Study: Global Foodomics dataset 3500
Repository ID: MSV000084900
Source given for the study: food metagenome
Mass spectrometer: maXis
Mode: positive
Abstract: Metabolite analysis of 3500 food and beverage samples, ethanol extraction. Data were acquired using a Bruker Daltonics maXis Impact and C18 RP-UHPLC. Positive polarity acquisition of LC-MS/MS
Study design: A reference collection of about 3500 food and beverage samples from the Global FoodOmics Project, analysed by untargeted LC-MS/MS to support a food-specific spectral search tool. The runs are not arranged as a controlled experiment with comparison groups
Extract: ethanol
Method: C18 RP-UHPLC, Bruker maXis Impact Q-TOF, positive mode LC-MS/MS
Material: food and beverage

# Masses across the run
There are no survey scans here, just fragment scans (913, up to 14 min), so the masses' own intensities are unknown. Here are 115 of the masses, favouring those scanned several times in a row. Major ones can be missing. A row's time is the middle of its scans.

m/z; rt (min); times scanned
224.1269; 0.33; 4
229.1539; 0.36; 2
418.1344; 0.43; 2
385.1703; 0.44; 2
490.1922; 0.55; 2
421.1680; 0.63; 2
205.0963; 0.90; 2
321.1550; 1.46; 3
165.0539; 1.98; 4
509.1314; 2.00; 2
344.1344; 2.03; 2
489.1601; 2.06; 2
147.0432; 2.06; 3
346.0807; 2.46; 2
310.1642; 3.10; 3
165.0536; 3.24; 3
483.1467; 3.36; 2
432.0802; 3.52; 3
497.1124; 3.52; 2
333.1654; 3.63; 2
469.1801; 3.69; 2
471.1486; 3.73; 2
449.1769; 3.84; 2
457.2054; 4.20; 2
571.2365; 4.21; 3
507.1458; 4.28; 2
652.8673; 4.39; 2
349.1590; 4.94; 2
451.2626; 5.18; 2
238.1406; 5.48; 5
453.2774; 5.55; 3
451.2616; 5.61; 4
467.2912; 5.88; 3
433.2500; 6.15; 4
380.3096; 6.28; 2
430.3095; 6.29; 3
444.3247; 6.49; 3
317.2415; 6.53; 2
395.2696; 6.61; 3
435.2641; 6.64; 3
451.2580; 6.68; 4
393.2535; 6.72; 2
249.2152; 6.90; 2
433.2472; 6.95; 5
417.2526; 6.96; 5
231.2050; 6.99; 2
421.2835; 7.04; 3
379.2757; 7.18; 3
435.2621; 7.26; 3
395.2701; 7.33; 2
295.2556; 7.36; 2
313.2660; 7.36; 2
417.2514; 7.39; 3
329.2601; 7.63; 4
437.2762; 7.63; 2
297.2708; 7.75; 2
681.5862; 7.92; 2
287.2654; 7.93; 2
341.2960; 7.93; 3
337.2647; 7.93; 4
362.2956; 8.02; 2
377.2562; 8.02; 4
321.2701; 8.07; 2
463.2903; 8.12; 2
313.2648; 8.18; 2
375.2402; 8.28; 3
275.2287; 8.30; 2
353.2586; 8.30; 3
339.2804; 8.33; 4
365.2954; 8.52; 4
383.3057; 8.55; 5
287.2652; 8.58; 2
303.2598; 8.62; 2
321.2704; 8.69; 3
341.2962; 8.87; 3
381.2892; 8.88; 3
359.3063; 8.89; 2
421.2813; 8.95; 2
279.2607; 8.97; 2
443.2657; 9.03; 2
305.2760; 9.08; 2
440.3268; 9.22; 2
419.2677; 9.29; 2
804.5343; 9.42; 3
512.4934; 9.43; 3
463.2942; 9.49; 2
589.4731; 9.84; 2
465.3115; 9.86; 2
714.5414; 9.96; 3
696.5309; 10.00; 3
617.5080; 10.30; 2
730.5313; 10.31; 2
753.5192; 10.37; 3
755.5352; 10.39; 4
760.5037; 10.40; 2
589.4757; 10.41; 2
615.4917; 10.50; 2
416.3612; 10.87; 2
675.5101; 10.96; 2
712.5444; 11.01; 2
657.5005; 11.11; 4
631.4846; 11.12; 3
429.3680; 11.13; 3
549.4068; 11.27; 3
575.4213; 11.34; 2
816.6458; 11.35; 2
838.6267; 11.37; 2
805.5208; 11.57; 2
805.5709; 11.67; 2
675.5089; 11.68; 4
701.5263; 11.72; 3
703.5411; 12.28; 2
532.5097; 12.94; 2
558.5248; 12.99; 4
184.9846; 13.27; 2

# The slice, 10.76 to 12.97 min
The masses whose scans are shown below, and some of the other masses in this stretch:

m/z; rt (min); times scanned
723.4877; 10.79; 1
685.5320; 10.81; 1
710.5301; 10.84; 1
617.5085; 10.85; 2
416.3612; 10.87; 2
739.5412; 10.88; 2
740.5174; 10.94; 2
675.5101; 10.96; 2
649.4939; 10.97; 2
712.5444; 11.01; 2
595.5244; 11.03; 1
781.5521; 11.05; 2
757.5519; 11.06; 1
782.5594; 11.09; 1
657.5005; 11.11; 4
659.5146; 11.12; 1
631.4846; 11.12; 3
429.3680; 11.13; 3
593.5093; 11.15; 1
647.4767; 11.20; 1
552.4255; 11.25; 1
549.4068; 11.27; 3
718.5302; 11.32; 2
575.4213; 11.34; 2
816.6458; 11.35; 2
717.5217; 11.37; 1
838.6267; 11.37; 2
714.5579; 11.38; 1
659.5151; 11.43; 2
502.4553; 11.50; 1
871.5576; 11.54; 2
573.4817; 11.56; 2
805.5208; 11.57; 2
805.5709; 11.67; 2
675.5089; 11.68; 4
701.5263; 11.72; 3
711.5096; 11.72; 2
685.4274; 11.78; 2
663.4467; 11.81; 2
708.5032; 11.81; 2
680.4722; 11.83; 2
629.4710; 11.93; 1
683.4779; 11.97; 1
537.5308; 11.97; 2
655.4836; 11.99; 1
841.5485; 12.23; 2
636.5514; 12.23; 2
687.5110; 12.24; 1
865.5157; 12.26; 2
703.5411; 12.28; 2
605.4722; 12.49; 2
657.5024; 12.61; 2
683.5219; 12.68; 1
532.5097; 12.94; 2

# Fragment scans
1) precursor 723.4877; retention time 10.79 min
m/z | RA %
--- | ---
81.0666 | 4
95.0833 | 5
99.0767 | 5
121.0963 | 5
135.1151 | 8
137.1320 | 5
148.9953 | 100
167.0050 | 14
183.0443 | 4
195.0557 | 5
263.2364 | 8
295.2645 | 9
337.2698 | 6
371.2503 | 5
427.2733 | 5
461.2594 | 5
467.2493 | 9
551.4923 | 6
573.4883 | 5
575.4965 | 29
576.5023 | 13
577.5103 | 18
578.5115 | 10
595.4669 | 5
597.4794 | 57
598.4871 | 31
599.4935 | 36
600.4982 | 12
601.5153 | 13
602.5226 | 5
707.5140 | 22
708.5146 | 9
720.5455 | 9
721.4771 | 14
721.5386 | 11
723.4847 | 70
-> Best ion formula, uncertain: C39H73NaO8P+.

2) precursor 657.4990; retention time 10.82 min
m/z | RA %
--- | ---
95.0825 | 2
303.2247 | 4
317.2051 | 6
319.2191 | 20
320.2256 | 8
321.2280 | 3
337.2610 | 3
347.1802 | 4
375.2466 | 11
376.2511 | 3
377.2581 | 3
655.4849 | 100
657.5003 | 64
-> Best ion formula, uncertain: C39H68NaO6+. What was isolated is the M+2 isotope of that ion. Confidence 0.61.

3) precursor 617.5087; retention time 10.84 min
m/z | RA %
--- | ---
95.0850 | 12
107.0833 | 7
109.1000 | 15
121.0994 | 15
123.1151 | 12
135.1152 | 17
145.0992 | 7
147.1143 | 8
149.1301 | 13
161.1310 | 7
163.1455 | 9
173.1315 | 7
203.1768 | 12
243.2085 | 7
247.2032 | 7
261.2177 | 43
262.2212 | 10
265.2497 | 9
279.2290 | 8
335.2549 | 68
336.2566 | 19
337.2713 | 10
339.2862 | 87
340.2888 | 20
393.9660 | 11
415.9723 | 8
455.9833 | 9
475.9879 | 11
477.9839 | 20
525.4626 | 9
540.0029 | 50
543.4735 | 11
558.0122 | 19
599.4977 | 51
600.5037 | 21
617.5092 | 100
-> Low-mass fragments fit 173.1315 C13H17+, 161.1310 C12H17+, 135.1152 C10H15+, 109.1000 C8H13+, 95.0850 C7H11+. No confident formula. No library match.

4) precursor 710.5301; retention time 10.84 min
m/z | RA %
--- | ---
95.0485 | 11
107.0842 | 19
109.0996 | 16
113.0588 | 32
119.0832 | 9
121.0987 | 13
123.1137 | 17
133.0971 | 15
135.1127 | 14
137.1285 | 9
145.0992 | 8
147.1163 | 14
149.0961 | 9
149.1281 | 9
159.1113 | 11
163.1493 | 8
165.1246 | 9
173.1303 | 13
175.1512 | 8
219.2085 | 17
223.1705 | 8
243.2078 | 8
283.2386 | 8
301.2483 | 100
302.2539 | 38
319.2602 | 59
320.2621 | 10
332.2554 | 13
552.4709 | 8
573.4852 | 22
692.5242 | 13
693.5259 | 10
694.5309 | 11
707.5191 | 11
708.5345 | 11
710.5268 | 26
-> Low-mass fragments fit 149.0961 C10H13O+, 147.1163 C11H15+, 109.0996 C8H13+, 107.0842 C8H11+. No confident formula. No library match.

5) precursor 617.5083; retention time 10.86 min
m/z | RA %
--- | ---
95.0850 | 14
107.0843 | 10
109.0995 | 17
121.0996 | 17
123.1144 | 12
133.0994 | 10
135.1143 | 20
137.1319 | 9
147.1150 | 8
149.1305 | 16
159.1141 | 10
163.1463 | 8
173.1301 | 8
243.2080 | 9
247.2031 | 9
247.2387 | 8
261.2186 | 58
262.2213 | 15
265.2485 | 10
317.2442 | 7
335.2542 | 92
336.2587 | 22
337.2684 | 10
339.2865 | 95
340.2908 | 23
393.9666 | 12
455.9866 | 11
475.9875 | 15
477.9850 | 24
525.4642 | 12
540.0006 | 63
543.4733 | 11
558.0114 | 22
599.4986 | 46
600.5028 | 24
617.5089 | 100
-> Low-mass fragments fit 163.1463 C12H19+, 137.1319 C10H17+, 107.0843 C8H11+, 95.0850 C7H11+. No confident formula. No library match.

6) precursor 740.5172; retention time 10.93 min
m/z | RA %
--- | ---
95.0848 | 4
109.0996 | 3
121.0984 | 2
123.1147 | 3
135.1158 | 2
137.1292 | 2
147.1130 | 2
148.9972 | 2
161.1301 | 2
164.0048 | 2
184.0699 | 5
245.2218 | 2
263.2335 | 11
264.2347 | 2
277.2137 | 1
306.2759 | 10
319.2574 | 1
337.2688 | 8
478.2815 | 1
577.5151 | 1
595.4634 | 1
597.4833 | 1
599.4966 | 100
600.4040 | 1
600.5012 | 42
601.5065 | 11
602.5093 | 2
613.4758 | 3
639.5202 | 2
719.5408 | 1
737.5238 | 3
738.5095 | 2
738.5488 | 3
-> The ion is C41H75NO8P+. Confidence 1.00. Class: Glycerophospholipids.
Fragment ions: m/z 306.2759 C20H36NO+ | m/z 599.4966 C39H67O4+

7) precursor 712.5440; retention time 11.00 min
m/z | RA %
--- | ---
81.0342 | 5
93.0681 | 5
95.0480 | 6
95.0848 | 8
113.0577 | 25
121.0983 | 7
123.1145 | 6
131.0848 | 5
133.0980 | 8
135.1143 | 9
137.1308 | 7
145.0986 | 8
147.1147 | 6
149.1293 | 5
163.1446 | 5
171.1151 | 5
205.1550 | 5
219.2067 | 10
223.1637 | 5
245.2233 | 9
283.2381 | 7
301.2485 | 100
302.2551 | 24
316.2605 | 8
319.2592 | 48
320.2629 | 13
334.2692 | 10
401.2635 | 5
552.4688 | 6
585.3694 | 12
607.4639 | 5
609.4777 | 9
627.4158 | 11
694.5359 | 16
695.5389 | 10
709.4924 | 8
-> Low-mass fragments fit 171.1151 C13H15+, 131.0848 C10H11+, 95.0848 C7H11+. No confident formula. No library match.

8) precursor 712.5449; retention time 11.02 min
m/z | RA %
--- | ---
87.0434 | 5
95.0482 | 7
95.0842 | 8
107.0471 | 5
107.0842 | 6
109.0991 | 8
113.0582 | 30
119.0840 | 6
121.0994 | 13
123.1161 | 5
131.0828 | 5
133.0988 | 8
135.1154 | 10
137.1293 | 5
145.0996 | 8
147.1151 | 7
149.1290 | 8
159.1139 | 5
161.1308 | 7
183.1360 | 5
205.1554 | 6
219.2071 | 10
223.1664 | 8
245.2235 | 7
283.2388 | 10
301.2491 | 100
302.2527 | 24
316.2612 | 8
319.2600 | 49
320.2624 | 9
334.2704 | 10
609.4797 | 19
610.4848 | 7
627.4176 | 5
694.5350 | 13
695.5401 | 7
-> Low-mass fragments fit 161.1308 C12H17+, 147.1151 C11H15+, 145.0996 C11H13+, 135.1154 C10H15+, 119.0840 C9H11+, 107.0842 C8H11+, 95.0842 C7H11+, 87.0434 C4H7O2+. No confident formula. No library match.

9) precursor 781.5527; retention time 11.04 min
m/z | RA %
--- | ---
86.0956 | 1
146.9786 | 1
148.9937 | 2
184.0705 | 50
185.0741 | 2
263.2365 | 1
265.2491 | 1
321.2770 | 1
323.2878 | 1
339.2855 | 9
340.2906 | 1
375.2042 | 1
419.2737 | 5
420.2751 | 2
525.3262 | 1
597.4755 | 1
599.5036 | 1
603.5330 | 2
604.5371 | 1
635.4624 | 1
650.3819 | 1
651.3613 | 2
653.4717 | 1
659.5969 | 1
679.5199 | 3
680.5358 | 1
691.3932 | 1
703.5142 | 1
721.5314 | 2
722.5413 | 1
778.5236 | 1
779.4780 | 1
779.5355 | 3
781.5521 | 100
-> Best ion formula, uncertain: C44H79NO8P+. What was isolated is the M+1 isotope of that ion.

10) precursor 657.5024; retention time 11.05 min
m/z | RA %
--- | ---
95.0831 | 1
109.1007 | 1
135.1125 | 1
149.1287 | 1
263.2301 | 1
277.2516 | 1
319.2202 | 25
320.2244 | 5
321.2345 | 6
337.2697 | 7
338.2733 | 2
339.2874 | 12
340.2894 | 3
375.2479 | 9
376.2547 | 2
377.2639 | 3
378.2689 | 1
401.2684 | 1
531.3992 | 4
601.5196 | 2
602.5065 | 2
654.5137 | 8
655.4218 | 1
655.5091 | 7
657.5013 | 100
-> The ion is C39H70NaO6+.

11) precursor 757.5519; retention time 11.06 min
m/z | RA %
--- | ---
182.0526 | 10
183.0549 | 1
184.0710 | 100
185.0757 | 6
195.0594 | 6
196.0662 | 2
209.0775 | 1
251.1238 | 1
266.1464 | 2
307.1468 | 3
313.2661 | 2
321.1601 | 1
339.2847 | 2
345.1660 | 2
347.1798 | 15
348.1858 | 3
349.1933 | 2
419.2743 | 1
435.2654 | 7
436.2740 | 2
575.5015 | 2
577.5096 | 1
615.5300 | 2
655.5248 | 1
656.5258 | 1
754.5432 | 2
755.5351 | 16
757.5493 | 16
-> Tentatively the lipid PE 36:4 (C41H74NO8P, [M+NH4]+). This ion alone may not settle the call. Confidence 0.50.
Fragment ions: m/z 757.5493 precursor

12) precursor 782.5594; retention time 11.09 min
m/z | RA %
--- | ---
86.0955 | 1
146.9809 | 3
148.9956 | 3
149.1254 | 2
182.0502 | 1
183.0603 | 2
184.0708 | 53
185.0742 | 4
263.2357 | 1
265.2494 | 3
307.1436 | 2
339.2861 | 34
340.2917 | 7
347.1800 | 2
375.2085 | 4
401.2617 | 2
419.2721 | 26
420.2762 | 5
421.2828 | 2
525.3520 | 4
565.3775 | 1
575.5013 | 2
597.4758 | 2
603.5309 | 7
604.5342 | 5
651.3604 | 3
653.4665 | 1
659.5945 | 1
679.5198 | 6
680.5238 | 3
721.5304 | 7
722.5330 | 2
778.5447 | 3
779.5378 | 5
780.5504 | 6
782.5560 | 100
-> Best ion formula, uncertain: C44H79NO8P+. What was isolated is the M+2 isotope of that ion. Confidence 0.71.

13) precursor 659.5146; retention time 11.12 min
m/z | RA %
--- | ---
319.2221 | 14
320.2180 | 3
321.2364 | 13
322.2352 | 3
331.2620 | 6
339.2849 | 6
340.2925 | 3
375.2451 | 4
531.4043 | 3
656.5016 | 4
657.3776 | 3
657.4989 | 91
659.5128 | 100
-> Best ion formula, uncertain: C39H70NaO6+.

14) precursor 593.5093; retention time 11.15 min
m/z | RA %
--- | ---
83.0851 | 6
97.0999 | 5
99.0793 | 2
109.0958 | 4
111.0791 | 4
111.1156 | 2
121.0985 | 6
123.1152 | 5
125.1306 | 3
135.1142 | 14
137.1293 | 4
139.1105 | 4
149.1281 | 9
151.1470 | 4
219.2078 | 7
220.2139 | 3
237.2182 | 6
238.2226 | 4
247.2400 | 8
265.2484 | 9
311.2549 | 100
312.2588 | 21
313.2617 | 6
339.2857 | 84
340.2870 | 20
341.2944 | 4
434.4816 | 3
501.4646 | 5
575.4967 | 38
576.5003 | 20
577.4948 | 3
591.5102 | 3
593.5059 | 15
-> Neutral losses: H2O to 575.4967. Low-mass fragments fit 83.0851 C6H11+. No confident formula. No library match.

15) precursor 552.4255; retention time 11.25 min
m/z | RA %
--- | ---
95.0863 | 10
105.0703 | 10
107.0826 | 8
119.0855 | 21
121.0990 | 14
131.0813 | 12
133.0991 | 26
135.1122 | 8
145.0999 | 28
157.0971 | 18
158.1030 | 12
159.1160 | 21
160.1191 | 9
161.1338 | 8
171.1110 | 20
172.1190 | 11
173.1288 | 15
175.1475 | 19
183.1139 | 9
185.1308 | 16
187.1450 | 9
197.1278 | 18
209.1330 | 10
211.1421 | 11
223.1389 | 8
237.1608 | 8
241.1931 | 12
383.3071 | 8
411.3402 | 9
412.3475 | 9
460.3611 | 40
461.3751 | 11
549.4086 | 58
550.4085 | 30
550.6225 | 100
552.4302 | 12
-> Best ion formula, uncertain: C32H58NO6+. Much of the strong signal is not assigned to this ion.

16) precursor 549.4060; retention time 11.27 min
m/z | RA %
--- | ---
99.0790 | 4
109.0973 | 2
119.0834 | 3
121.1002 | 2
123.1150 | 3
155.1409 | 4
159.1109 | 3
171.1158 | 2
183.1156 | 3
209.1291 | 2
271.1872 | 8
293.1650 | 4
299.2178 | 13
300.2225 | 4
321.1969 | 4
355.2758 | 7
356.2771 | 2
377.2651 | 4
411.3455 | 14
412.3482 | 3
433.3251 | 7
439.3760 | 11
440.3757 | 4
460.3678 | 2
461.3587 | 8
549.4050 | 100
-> Low-mass fragments fit 171.1158 C13H15+, 121.1002 C9H13+. No confident formula. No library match.

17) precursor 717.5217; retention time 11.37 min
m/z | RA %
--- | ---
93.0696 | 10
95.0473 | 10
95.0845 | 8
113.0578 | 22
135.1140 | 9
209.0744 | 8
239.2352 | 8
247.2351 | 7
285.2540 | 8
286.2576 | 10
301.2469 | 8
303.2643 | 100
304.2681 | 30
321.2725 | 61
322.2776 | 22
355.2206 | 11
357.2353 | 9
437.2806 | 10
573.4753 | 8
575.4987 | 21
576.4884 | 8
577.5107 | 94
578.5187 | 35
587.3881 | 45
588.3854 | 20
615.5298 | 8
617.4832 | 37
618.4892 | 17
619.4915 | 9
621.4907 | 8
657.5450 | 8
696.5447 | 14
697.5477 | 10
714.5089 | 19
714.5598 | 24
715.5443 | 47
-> Low-mass fragments fit 95.0845 C7H11+, 93.0696 C7H9+. No confident formula. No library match.

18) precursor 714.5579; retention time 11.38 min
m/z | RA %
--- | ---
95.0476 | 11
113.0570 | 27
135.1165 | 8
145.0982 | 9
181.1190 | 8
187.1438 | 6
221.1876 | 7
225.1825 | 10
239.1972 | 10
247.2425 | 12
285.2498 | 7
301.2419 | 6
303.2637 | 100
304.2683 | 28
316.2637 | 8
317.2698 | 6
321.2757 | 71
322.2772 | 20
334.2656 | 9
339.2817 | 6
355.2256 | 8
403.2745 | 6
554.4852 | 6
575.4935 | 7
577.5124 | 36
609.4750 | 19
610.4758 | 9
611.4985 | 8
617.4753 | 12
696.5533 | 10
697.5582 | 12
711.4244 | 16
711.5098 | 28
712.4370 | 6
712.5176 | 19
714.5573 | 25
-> Low-mass fragments fit 135.1165 C10H15+. No confident formula. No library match.

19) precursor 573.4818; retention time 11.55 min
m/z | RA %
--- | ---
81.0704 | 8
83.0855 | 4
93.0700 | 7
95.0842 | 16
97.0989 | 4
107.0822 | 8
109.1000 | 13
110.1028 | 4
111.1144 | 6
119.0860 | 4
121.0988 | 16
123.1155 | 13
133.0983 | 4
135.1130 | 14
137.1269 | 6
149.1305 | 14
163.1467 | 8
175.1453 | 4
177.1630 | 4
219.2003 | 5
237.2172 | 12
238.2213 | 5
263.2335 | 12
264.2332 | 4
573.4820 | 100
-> Low-mass fragments fit 163.1467 C12H19+, 123.1155 C9H15+, 109.1000 C8H13+, 95.0842 C7H11+, 93.0700 C7H9+, 83.0855 C6H11+. No confident formula. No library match.

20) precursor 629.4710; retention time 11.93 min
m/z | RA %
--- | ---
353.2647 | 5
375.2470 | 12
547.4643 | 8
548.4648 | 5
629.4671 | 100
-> Best ion formula, uncertain: C37H66NaO6+.
Fragment ions: m/z 375.2470 C21H36NaO4+ | m/z 547.4643 C33H64NaO4+ (loss of C4H2O2) | m/z 629.4671 precursor

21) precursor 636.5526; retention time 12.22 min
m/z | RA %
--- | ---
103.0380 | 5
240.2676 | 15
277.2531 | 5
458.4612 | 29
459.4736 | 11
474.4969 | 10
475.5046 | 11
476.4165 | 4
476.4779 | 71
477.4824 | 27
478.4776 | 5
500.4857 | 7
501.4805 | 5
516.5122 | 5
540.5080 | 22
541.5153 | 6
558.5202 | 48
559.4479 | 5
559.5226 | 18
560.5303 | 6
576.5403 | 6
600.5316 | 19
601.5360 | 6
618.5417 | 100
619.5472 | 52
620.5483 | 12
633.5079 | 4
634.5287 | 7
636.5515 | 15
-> Likely inorganic or metal-containing ion. Confidence 0.80.

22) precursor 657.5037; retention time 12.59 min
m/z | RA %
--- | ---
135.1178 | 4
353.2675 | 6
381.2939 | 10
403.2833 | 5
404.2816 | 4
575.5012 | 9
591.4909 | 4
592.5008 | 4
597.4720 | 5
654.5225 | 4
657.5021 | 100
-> Best ion formula, uncertain: C39H70NaO6+.
Fragment ions: m/z 353.2675 C21H37O4+ | m/z 381.2939 C21H42NaO4+ | m/z 403.2833 C25H39O4+ | m/z 591.4909 C35H68NaO5+ (loss of C4H2O) | m/z 657.5021 precursor

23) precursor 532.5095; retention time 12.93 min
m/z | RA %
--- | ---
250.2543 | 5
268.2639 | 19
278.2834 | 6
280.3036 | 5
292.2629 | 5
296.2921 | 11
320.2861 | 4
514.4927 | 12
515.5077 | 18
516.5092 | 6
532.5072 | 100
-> Best ion formula, uncertain: C35H66NO2+.

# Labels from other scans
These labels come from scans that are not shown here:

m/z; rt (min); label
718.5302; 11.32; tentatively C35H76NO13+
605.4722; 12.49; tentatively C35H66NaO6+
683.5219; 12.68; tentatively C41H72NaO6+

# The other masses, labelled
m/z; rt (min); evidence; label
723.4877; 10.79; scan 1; tentatively C39H73NaO8P+
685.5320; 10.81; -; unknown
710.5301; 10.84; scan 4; unknown
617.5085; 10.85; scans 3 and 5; unknown
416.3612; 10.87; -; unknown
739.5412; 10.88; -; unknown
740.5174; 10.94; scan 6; C41H75NO8P+
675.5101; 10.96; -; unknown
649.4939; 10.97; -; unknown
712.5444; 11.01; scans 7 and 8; unknown
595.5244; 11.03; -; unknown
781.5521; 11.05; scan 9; perhaps an isotope peak of C44H79NO8P+
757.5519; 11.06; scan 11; tentatively PE 36:4, C41H74NO8P [M+NH4]+
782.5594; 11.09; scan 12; perhaps an isotope peak of C44H79NO8P+
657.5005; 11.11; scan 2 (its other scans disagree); perhaps an isotope peak of C39H68NaO6+
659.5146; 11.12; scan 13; perhaps an isotope peak of C39H70NaO6+
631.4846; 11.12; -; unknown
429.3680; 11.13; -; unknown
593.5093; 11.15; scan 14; unknown
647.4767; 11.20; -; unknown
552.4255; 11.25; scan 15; tentatively C32H58NO6+ (the spectrum may be mixed)
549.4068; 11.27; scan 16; unknown
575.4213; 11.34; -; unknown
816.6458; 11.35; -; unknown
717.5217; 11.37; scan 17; unknown
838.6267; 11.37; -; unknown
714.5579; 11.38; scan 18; unknown
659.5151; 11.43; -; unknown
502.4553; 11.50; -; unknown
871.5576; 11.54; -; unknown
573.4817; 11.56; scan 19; unknown
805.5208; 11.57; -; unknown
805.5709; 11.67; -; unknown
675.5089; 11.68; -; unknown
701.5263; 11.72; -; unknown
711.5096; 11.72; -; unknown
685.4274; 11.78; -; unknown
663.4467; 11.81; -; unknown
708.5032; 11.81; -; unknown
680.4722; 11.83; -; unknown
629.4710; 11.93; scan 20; tentatively C37H66NaO6+
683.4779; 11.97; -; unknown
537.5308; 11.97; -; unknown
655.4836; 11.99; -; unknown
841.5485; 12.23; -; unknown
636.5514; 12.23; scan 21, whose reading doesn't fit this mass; unknown
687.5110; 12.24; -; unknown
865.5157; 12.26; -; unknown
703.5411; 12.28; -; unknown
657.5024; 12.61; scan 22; tentatively C39H70NaO6+
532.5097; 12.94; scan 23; tentatively C35H66NO2+